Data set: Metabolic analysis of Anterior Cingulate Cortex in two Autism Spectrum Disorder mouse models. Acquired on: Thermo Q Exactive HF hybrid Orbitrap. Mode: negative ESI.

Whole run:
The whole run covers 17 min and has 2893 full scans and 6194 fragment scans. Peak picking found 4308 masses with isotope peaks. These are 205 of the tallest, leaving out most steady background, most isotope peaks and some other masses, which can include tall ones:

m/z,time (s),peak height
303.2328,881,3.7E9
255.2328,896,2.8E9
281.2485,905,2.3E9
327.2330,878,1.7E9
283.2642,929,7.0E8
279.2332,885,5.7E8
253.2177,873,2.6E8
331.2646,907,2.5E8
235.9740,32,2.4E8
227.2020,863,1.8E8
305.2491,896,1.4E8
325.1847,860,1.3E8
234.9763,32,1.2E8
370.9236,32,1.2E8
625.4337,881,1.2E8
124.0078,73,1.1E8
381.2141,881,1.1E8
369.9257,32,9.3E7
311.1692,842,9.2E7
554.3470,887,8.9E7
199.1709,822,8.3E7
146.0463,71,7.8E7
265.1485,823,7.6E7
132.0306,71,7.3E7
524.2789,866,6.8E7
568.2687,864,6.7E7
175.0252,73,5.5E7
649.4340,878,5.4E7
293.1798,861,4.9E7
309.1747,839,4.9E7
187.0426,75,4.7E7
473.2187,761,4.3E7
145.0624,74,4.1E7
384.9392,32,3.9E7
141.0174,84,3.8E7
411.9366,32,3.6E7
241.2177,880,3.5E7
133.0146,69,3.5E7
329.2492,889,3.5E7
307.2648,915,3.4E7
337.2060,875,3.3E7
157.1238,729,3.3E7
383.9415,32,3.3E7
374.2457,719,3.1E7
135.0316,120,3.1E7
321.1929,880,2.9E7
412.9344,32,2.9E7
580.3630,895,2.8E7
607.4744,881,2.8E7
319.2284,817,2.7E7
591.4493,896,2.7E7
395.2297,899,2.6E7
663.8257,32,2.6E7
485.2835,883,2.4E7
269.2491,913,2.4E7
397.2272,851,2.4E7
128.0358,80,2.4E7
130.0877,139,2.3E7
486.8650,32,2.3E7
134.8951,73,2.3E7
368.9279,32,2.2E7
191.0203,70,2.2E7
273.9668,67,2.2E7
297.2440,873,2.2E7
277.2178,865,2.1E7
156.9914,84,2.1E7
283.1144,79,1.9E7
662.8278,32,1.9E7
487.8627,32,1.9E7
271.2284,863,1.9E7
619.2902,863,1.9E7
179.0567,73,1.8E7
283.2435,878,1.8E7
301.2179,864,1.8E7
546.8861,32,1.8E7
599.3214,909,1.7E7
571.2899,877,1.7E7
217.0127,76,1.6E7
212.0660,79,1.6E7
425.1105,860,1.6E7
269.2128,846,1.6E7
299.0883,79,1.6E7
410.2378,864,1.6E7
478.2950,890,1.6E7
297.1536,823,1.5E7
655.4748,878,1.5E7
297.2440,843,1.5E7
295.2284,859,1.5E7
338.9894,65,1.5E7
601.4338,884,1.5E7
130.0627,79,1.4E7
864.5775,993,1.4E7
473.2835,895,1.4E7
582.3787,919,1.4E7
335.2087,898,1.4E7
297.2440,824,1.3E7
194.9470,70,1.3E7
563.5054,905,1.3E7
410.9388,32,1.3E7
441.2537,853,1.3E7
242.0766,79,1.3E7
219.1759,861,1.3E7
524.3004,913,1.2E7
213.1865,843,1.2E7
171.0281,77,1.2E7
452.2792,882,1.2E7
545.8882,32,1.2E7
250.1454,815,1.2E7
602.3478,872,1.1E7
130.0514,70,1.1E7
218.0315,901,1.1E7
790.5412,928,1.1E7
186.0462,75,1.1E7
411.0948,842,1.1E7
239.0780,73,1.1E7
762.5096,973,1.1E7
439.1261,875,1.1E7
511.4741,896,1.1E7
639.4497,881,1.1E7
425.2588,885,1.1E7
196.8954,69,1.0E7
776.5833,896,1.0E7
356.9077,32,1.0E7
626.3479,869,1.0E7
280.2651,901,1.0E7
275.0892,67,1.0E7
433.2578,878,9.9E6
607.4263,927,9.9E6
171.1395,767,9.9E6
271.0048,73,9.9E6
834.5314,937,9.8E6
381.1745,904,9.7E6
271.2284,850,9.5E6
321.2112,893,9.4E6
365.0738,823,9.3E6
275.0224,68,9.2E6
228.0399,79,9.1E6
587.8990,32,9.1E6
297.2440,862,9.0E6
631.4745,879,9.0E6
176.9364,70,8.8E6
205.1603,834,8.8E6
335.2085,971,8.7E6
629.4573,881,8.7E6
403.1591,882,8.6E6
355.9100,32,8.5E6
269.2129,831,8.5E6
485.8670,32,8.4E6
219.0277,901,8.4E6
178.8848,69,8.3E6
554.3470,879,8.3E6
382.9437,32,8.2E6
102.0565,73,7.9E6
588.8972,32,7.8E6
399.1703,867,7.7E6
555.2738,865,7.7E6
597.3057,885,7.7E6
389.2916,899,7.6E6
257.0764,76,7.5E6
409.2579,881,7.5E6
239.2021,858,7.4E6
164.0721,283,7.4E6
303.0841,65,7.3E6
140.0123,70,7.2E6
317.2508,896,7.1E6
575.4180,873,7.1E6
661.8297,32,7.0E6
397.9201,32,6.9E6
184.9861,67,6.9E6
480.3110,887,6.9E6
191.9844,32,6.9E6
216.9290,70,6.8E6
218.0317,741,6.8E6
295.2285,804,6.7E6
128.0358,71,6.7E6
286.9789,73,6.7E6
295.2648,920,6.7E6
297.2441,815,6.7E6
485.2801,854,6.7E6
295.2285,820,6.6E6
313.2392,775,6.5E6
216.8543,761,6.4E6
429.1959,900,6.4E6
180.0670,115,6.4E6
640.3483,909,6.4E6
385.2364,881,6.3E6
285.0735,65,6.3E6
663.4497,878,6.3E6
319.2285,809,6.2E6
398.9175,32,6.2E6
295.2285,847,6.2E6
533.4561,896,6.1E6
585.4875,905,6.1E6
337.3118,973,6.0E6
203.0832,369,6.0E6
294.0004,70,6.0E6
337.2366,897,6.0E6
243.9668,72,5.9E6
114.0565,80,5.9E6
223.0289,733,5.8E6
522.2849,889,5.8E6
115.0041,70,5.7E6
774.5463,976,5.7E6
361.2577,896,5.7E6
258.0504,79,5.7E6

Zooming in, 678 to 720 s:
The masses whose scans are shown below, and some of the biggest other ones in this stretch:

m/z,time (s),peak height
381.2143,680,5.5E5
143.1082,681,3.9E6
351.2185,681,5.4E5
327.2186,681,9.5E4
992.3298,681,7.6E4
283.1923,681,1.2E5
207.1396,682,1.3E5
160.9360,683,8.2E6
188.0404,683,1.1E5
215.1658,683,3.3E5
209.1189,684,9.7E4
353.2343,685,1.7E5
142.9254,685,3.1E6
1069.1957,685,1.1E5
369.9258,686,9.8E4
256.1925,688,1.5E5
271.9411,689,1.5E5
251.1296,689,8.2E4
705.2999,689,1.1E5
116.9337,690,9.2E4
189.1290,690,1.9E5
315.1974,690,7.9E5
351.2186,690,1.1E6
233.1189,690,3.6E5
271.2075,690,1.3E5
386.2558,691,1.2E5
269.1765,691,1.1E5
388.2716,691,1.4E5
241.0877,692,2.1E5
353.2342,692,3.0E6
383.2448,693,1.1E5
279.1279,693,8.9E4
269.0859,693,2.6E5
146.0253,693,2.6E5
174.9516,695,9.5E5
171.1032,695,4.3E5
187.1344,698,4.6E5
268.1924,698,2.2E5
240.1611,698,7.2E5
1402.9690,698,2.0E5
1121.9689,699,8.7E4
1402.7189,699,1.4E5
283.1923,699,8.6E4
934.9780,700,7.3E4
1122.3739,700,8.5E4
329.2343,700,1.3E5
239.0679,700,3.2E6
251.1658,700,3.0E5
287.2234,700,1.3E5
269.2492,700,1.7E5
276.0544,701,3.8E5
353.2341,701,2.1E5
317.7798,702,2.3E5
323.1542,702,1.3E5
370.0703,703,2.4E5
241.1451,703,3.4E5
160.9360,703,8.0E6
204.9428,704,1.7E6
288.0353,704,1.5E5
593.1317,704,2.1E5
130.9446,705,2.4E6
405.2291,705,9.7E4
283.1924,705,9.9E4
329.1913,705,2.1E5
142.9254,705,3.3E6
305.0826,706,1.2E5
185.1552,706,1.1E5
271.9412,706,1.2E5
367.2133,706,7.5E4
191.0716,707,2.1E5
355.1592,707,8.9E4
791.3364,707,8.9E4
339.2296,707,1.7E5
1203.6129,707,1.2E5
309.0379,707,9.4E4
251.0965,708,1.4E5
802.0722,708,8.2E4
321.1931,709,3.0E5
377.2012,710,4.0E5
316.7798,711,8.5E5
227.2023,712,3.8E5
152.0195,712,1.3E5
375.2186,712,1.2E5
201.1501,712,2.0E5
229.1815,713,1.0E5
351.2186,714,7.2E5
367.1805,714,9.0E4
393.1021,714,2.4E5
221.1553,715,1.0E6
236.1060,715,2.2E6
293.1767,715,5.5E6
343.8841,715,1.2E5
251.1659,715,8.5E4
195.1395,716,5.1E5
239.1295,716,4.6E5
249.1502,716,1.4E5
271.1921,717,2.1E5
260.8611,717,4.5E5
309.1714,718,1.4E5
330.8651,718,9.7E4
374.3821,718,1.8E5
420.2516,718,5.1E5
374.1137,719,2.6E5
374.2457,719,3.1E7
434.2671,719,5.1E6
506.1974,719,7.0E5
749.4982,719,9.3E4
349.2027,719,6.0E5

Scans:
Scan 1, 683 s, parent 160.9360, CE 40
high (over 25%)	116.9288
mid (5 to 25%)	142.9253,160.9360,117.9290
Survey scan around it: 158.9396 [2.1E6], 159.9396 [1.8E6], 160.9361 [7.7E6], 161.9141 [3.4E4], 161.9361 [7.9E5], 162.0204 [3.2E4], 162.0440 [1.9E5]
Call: Likely inorganic or metal-containing ion.

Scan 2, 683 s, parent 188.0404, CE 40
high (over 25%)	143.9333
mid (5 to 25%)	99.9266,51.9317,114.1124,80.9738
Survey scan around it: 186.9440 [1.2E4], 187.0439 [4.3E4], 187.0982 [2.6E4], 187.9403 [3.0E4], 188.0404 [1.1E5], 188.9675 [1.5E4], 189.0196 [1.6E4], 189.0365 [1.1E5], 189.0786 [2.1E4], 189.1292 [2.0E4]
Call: Likely inorganic or metal-containing ion.

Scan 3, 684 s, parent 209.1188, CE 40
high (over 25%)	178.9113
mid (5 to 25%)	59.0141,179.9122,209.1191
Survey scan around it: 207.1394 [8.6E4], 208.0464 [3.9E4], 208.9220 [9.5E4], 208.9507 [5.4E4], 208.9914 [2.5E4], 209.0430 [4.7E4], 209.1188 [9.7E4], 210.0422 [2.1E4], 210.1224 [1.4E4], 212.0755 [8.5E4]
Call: Ion formula probably C12H17O3-. This scan alone may not settle the call. Some main peaks are unassigned, so the spectrum may be mixed. The spectrum may be mixed.

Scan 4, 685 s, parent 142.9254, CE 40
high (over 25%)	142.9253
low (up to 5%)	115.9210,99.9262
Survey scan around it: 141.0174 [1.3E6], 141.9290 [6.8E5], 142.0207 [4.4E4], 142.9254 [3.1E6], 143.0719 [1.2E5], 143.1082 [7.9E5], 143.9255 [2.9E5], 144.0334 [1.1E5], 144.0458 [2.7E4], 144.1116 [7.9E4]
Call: Ion formula probably C3BrN2-.

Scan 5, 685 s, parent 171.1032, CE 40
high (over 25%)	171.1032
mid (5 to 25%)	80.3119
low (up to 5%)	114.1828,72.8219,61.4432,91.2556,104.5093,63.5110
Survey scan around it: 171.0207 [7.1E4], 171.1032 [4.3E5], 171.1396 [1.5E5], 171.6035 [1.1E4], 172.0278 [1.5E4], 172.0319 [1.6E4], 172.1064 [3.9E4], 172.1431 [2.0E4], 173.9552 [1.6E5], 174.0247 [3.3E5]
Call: The ion is C9H15O3-. This scan alone may not settle the call.

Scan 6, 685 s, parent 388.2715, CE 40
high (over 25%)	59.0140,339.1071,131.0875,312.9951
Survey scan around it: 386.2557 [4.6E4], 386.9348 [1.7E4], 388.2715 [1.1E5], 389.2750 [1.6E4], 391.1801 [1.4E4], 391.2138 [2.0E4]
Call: Ion formula probably C20H38NO6-.
Fragment ions: 59.0140 C2H3O2- | 131.0875 C10H11-

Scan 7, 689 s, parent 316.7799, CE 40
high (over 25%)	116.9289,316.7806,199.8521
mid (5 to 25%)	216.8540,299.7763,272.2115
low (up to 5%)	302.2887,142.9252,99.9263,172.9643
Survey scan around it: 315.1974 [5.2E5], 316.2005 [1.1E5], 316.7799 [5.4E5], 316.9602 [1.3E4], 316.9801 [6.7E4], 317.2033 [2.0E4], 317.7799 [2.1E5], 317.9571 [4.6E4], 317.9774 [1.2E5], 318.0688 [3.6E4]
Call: Likely inorganic or metal-containing ion.

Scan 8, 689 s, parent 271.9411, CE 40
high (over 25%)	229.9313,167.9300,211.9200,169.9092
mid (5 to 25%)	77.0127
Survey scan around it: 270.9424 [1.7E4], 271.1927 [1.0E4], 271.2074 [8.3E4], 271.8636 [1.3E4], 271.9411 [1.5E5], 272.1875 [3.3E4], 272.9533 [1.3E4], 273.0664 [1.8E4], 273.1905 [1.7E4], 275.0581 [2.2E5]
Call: Likely inorganic or metal-containing ion.

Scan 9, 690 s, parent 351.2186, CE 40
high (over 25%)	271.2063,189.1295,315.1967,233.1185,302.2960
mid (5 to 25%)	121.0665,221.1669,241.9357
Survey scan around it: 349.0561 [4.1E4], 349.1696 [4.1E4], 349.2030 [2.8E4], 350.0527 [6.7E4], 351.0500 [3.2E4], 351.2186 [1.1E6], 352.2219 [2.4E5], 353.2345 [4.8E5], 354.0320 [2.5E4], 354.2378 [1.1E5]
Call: The ion is C20H31O5-. Likely class: Fatty Acyls.
Fragment ions: 121.0665 C8H9O- | 189.1295 C13H17O- | 233.1185 C14H17O3- | 315.1967 C20H27O3- (loss of 2 H2O)

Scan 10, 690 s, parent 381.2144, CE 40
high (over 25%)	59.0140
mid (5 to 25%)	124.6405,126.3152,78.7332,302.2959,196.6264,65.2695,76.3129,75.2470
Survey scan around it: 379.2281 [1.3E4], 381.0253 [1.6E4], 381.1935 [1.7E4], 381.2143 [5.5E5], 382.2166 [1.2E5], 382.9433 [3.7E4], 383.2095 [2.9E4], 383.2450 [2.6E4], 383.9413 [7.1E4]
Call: Ion formula probably C17H33O9-. This scan alone may not settle the call.
Fragment ions: 59.0140 C2H3O2-

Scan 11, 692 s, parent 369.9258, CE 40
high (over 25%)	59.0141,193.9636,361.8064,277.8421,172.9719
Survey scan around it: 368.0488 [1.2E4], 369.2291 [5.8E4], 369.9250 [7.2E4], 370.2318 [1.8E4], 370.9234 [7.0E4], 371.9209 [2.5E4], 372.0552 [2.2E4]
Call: Likely inorganic or metal-containing ion. The spectrum may be mixed.

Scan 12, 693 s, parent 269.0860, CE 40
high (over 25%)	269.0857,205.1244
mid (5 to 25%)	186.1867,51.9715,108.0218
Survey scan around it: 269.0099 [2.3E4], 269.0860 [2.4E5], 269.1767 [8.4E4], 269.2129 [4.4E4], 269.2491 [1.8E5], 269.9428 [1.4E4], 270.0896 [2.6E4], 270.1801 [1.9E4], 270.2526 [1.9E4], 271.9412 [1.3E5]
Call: Ion formula probably C13H17O4S-. This scan alone may not settle the call. The spectrum may be mixed.
Fragment ions: 108.0218 C6H4O2-• | 205.1244 C13H17O2- (loss of O2S) | 269.0857 precursor

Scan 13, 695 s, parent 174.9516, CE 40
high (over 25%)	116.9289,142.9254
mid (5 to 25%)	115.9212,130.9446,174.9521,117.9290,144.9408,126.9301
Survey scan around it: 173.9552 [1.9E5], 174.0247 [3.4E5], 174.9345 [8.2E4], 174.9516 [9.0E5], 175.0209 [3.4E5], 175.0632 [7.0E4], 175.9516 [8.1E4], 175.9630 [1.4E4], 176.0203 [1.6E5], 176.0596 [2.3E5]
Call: Likely inorganic or metal-containing ion.

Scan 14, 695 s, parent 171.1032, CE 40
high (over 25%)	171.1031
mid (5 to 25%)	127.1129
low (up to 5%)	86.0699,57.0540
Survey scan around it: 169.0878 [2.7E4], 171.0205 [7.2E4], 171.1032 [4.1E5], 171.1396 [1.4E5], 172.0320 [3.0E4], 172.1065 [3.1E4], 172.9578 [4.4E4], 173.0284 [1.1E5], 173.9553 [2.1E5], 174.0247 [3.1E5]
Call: The ion is C9H15O3-.
Fragment ions: 127.1129 C8H15O- (loss of CO2) | 171.1031 precursor

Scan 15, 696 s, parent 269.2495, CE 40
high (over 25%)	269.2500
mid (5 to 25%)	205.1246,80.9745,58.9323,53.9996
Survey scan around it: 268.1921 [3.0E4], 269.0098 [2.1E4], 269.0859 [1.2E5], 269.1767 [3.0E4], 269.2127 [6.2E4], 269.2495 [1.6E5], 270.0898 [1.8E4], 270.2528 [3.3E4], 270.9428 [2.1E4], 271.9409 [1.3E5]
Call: Ion formula probably C17H33O2-. The spectrum may be mixed.

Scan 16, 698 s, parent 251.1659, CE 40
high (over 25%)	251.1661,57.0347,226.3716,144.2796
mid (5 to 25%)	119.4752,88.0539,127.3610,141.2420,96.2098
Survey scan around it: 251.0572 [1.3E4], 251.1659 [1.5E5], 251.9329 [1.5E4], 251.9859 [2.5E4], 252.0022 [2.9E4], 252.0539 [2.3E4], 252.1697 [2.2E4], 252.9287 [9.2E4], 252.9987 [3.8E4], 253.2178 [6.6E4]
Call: The ion is C15H23O3-. This scan alone may not settle the call.

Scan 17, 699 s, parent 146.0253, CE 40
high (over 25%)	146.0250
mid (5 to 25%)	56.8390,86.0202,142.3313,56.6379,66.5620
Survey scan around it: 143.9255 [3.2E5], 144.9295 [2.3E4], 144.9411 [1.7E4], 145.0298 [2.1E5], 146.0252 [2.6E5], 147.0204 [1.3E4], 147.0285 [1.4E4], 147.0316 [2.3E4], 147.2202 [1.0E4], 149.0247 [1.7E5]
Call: Ion formula probably C8H4NO2-. This scan alone may not settle the call.

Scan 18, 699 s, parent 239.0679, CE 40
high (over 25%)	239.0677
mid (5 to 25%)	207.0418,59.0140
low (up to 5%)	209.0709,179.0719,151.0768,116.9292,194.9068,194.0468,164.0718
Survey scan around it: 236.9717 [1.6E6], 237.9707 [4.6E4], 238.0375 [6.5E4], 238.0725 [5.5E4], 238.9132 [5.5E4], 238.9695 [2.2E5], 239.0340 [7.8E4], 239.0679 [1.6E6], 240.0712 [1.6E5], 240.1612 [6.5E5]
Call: The ion is C10H11N2O5-. Likely class: Phenols.
Fragment ions: 59.0140 C2H3O2- | 151.0768 C9H11O2- (loss of CN2O3) | 164.0718 C9H10NO2- (loss of CHNO3) | 194.0468 C9H8NO4- (loss of CH3NO) | 207.0418 C9H7N2O4- (loss of CH4O) | 239.0677 precursor

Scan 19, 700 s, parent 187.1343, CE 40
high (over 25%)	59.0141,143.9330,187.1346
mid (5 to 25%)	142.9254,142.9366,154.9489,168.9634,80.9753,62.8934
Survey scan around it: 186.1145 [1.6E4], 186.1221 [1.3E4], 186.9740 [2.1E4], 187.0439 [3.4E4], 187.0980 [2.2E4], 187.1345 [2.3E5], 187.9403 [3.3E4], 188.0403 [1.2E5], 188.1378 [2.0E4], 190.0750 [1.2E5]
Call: The ion is C10H19O3-.
Fragment ions: 59.0141 C2H3O2- | 187.1346 precursor

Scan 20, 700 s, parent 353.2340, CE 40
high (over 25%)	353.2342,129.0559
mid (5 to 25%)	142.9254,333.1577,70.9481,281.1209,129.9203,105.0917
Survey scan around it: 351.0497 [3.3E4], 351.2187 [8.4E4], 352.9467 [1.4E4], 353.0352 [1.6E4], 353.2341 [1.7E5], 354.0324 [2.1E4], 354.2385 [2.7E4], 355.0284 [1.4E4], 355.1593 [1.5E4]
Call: Ion formula probably C20H33O5-.

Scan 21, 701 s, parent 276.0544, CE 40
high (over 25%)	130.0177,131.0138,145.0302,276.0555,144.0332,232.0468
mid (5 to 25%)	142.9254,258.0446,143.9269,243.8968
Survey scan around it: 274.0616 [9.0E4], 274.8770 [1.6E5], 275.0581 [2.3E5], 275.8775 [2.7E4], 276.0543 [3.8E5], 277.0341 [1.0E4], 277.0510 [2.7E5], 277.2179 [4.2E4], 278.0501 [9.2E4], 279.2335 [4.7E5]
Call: Mass differences fit H2O to 258.0446. Candidate ion formulas, none certain: C13H11ClN3O2- 0.43. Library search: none.

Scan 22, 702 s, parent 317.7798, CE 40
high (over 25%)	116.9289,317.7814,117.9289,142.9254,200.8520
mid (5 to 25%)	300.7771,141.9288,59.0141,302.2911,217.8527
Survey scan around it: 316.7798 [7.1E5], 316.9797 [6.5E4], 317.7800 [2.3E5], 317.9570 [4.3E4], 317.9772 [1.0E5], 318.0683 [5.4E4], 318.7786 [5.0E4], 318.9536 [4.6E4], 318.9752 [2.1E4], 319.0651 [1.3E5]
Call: Likely inorganic or metal-containing ion.

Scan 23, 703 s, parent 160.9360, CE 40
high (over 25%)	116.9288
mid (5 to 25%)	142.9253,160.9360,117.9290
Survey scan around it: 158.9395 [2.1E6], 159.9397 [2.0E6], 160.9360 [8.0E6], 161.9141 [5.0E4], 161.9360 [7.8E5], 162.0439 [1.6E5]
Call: Likely inorganic or metal-containing ion.

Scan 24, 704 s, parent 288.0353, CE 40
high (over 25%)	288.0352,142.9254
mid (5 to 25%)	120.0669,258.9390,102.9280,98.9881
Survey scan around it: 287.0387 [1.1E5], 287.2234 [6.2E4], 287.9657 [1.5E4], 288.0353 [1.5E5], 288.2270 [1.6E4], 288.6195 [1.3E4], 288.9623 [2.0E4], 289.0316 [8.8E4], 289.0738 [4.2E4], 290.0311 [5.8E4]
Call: Likely inorganic or metal-containing ion.

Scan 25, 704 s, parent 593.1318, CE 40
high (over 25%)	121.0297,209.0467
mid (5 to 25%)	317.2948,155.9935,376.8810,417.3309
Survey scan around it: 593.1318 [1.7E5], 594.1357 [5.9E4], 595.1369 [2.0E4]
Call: Ion formula probably C30H25O13-.
Possible structures for C30H26O13 [M-H]- (probability): O=C(O)c1ccc(C(=O)OCCOC(=O)c2ccc(C(=O)OCCOC(=O)c3ccc(C(=O)OCCO)cc3)cc2)cc1: 11% | something else: 89%
Fragment ions: 121.0297 C7H5O2- | 209.0467 C10H9O5-

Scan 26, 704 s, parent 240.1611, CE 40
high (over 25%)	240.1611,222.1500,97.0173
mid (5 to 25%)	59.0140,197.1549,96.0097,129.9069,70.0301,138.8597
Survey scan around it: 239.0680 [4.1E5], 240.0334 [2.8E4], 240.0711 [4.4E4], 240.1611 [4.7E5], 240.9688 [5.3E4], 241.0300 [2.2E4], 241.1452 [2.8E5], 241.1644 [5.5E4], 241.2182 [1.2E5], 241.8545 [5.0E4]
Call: Likely formula C13H23NO3 ([M-H]-, ion C13H22NO3-).
Fragment ions: 59.0140 C2H3O2- | 70.0301 C3H4NO- | 96.0097 C4H2NO2- | 97.0173 C4H3NO2-• | 197.1549 C12H21O2- (loss of HNCO) | 222.1500 C13H20NO2- (loss of H2O) | 240.1611 precursor

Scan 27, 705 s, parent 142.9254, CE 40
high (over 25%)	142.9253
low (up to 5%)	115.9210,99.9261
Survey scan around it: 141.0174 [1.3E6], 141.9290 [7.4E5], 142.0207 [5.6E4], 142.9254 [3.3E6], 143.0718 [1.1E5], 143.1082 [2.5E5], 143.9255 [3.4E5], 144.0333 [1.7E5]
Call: Ion formula probably C3BrN2-.

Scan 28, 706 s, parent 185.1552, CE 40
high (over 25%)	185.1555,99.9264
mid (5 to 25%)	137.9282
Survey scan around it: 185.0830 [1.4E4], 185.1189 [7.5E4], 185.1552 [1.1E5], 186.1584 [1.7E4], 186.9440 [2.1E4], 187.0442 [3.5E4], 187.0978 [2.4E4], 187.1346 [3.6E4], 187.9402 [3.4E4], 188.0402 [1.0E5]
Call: Ion formula probably C11H21O2-. This scan alone may not settle the call.

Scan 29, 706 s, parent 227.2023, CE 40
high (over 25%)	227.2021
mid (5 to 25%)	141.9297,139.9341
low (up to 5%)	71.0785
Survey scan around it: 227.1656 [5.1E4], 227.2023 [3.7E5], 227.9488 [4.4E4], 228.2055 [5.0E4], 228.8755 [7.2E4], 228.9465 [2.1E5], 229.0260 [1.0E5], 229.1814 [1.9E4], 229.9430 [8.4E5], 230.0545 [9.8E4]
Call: The ion is C14H27O2-.

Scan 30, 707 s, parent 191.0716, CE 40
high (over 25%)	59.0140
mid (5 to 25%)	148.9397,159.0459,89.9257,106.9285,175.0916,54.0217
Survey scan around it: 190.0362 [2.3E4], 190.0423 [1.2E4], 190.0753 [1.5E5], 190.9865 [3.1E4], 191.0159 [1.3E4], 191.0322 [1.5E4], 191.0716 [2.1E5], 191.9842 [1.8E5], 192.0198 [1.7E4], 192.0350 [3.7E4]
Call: Mass differences fit CH4O to 159.0459. Candidate ion formulas, none certain: C11H11O3- 0.77. The first would be C11H12O3 as [M-H]-. Assuming C11H11O3-: peaks explained: 159.0459 C10H7O2-, 59.0140 C2H3O2-. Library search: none.

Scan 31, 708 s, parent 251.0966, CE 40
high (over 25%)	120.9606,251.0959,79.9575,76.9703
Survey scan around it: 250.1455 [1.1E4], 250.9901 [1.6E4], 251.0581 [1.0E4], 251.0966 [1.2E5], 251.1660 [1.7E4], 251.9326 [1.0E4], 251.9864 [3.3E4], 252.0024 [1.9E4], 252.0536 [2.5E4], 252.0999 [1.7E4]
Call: Likely formula C10H20O5S ([M-H]-, ion C10H19O5S-). Likely class: Organic sulfonic acids and derivatives.
Possible structures for C10H20O5S [M-H]- (probability): 2-octoxy-2-oxoethanesulfonic acid, CCCCCCCCOC(=O)CS(=O)(=O)O: 47% | 2-(6-methylheptoxy)-2-oxoethanesulfonic acid, CC(C)CCCCCOC(=O)CS(=O)(=O)O: 6% | CCCCC(CC)COC(=O)CS(=O)(=O)O (in silico): 5% | something else: 42%
Fragment ions: 76.9703 CHO2S- | 120.9606 C2HO4S- | 251.0959 precursor

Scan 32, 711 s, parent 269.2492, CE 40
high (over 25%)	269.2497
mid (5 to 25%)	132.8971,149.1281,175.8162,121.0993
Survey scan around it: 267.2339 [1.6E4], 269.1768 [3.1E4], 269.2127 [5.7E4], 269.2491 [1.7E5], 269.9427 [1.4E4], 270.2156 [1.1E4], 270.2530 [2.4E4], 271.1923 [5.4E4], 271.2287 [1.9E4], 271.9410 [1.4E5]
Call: The ion is C17H33O2-.

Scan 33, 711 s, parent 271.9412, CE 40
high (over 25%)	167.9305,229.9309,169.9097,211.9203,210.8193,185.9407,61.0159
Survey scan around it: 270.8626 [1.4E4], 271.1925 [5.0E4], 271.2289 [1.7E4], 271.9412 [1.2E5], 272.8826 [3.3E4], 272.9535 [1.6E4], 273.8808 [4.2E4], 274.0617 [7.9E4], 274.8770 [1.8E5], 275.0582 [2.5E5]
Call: Likely inorganic or metal-containing ion.

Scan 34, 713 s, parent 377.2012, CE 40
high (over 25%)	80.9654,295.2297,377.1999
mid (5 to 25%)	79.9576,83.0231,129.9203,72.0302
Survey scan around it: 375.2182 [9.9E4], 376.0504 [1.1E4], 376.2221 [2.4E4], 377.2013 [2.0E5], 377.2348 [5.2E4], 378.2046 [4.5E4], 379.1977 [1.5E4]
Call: The ion is C18H33O6S-.
Fragment ions: 80.9654 HO3S- | 295.2297 C18H31O3- (loss of H2O3S) | 377.1999 precursor

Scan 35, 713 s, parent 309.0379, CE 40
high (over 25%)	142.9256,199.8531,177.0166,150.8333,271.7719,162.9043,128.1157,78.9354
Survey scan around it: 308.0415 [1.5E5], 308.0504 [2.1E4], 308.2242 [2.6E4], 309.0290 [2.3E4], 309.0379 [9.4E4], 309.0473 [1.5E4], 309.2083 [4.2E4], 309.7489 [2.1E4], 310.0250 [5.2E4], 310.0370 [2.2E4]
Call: Likely inorganic or metal-containing ion. The spectrum may be mixed.

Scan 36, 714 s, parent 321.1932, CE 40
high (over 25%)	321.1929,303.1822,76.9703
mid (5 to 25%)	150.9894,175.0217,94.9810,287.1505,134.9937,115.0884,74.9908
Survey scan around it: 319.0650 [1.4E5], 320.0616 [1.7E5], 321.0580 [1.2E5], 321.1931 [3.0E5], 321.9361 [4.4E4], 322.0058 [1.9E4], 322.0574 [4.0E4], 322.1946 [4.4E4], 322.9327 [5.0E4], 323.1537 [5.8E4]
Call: Mass differences fit H2O to 303.1822. No formula scored well. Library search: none.

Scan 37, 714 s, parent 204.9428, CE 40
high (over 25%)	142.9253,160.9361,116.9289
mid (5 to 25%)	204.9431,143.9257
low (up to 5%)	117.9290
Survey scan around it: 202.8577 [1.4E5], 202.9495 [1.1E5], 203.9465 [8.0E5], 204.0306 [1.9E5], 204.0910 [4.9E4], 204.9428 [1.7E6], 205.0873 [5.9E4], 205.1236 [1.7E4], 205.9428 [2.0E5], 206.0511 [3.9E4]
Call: Likely inorganic or metal-containing ion.

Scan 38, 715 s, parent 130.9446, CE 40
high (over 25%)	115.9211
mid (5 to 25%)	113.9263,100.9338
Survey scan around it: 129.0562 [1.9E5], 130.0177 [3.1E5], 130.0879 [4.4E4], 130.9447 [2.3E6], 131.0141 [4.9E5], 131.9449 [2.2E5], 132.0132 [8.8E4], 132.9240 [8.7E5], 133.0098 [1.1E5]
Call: Likely inorganic or metal-containing ion.

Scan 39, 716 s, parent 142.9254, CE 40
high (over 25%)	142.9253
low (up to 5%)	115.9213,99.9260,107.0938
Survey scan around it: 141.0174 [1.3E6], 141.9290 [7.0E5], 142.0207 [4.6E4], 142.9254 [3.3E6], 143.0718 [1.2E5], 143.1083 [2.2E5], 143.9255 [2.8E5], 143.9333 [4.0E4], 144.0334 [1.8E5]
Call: Ion formula probably C3BrN2-. This scan alone may not settle the call.

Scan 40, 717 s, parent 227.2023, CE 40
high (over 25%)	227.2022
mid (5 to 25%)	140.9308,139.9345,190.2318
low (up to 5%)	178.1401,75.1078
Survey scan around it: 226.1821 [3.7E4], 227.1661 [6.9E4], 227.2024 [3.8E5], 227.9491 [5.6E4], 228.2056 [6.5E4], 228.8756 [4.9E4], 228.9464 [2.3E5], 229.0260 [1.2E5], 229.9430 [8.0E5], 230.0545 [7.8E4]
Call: Ion formula probably C14H27O2-.

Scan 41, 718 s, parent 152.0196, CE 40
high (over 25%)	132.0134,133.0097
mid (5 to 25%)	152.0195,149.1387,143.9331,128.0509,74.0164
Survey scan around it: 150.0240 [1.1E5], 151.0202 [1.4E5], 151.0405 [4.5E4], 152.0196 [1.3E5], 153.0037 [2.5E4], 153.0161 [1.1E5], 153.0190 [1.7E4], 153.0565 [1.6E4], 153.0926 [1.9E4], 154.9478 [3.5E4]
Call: Mass differences fit HF to 132.0134. No formula scored well. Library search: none.

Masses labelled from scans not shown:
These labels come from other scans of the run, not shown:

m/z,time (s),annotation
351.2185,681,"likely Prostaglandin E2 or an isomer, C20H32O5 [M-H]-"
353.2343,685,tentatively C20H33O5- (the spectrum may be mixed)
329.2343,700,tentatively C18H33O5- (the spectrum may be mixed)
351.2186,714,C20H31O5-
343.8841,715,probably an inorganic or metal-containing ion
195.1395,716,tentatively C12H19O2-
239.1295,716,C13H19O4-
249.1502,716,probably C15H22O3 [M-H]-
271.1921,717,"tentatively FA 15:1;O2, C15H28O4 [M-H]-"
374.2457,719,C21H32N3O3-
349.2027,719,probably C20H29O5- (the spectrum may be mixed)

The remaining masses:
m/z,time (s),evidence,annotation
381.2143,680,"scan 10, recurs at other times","tentatively C17H33O9- (perhaps background, or a peak's tail)"
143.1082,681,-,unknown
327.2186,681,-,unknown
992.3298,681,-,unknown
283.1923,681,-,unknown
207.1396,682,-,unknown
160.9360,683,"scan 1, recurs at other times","probably an inorganic or metal-containing ion (perhaps background, or a peak's tail)"
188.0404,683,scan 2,probably an inorganic or metal-containing ion
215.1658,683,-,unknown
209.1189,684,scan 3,tentatively C12H17O3- (the spectrum may be mixed)
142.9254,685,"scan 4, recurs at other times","tentatively C3BrN2- (perhaps background, or a peak's tail)"
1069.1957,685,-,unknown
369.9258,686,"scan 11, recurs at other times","probably an inorganic or metal-containing ion (perhaps background, or a peak's tail)"
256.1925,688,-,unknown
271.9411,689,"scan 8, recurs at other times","probably an inorganic or metal-containing ion (perhaps background, or a peak's tail)"
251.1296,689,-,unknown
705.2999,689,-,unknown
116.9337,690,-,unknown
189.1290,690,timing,probably an in-source fragment of the molecule that gives 351.2186 (C20H31O5-)
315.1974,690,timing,probably an in-source fragment of the molecule that gives 351.2186 (C20H31O5-)
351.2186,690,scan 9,C20H31O5-
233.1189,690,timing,probably an in-source fragment of the molecule that gives 351.2186 (C20H31O5-)
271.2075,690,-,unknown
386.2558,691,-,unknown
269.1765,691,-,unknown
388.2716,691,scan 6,tentatively C20H38NO6-
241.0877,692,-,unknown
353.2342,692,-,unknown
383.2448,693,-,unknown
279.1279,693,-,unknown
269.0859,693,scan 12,tentatively C13H17O4S- (the spectrum may be mixed)
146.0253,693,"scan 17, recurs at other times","tentatively C8H4NO2- (perhaps background, or a peak's tail)"
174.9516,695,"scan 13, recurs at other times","probably an inorganic or metal-containing ion (perhaps background, or a peak's tail)"
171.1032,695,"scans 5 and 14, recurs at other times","probably C9H15O3- (perhaps background, or a peak's tail)"
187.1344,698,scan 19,C10H19O3-
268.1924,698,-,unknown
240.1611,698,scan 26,probably C13H23NO3 [M-H]-
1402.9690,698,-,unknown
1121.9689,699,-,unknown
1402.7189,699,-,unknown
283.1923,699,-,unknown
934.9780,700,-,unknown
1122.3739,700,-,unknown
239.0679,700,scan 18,C10H11N2O5-
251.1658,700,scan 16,probably C15H23O3-
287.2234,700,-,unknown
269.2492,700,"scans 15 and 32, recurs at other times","tentatively C17H33O2- (the spectrum may be mixed) (perhaps background, or a peak's tail)"
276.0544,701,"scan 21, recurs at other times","unknown (perhaps background, or a peak's tail)"
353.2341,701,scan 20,tentatively C20H33O5-
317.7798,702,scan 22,probably an inorganic or metal-containing ion
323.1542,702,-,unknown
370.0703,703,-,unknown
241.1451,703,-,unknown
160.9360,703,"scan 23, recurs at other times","probably an inorganic or metal-containing ion (perhaps background, or a peak's tail)"
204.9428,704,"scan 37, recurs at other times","probably an inorganic or metal-containing ion (perhaps background, or a peak's tail)"
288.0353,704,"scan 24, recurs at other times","probably an inorganic or metal-containing ion (perhaps background, or a peak's tail)"
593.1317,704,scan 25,tentatively C30H25O13-
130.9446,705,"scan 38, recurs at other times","probably an inorganic or metal-containing ion (perhaps background, or a peak's tail)"
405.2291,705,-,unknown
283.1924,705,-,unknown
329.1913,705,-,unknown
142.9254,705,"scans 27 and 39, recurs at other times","tentatively C3BrN2- (perhaps background, or a peak's tail)"
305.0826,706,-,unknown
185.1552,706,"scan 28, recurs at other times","tentatively C11H21O2- (perhaps background, or a peak's tail)"
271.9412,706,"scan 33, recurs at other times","probably an inorganic or metal-containing ion (perhaps background, or a peak's tail)"
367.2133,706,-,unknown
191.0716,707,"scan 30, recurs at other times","unknown (perhaps background, or a peak's tail)"
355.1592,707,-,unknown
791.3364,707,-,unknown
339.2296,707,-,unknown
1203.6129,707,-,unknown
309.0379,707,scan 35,probably an inorganic or metal-containing ion
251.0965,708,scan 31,probably C10H20O5S [M-H]-
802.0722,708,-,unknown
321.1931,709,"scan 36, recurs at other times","unknown (perhaps background, or a peak's tail)"
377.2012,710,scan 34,C18H33O6S-
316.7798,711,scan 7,probably an inorganic or metal-containing ion
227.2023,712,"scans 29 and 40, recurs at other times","probably C14H27O2- (perhaps background, or a peak's tail)"
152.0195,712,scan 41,unknown
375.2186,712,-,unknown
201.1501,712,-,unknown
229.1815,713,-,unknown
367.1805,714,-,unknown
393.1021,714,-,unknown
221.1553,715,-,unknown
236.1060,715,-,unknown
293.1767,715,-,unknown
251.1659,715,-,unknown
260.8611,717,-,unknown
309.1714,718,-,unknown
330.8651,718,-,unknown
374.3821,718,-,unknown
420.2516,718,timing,probably [M+HCOO]- of the molecule that gives 374.2457 (C21H33N3O3)
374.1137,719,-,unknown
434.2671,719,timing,probably [M+CH3COO]- of the molecule that gives 374.2457 (C21H33N3O3)
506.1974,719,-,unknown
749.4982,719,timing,probably [2M-H]- of the molecule that gives 374.2457 (C21H33N3O3)

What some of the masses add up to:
- At 719 s, 4 masses probably come from one molecule, C21H33N3O3: 374.2457 [M-H]-, 420.2516 [M+HCOO]-, 434.2671 [M+CH3COO]- and 749.4982 [2M-H]-.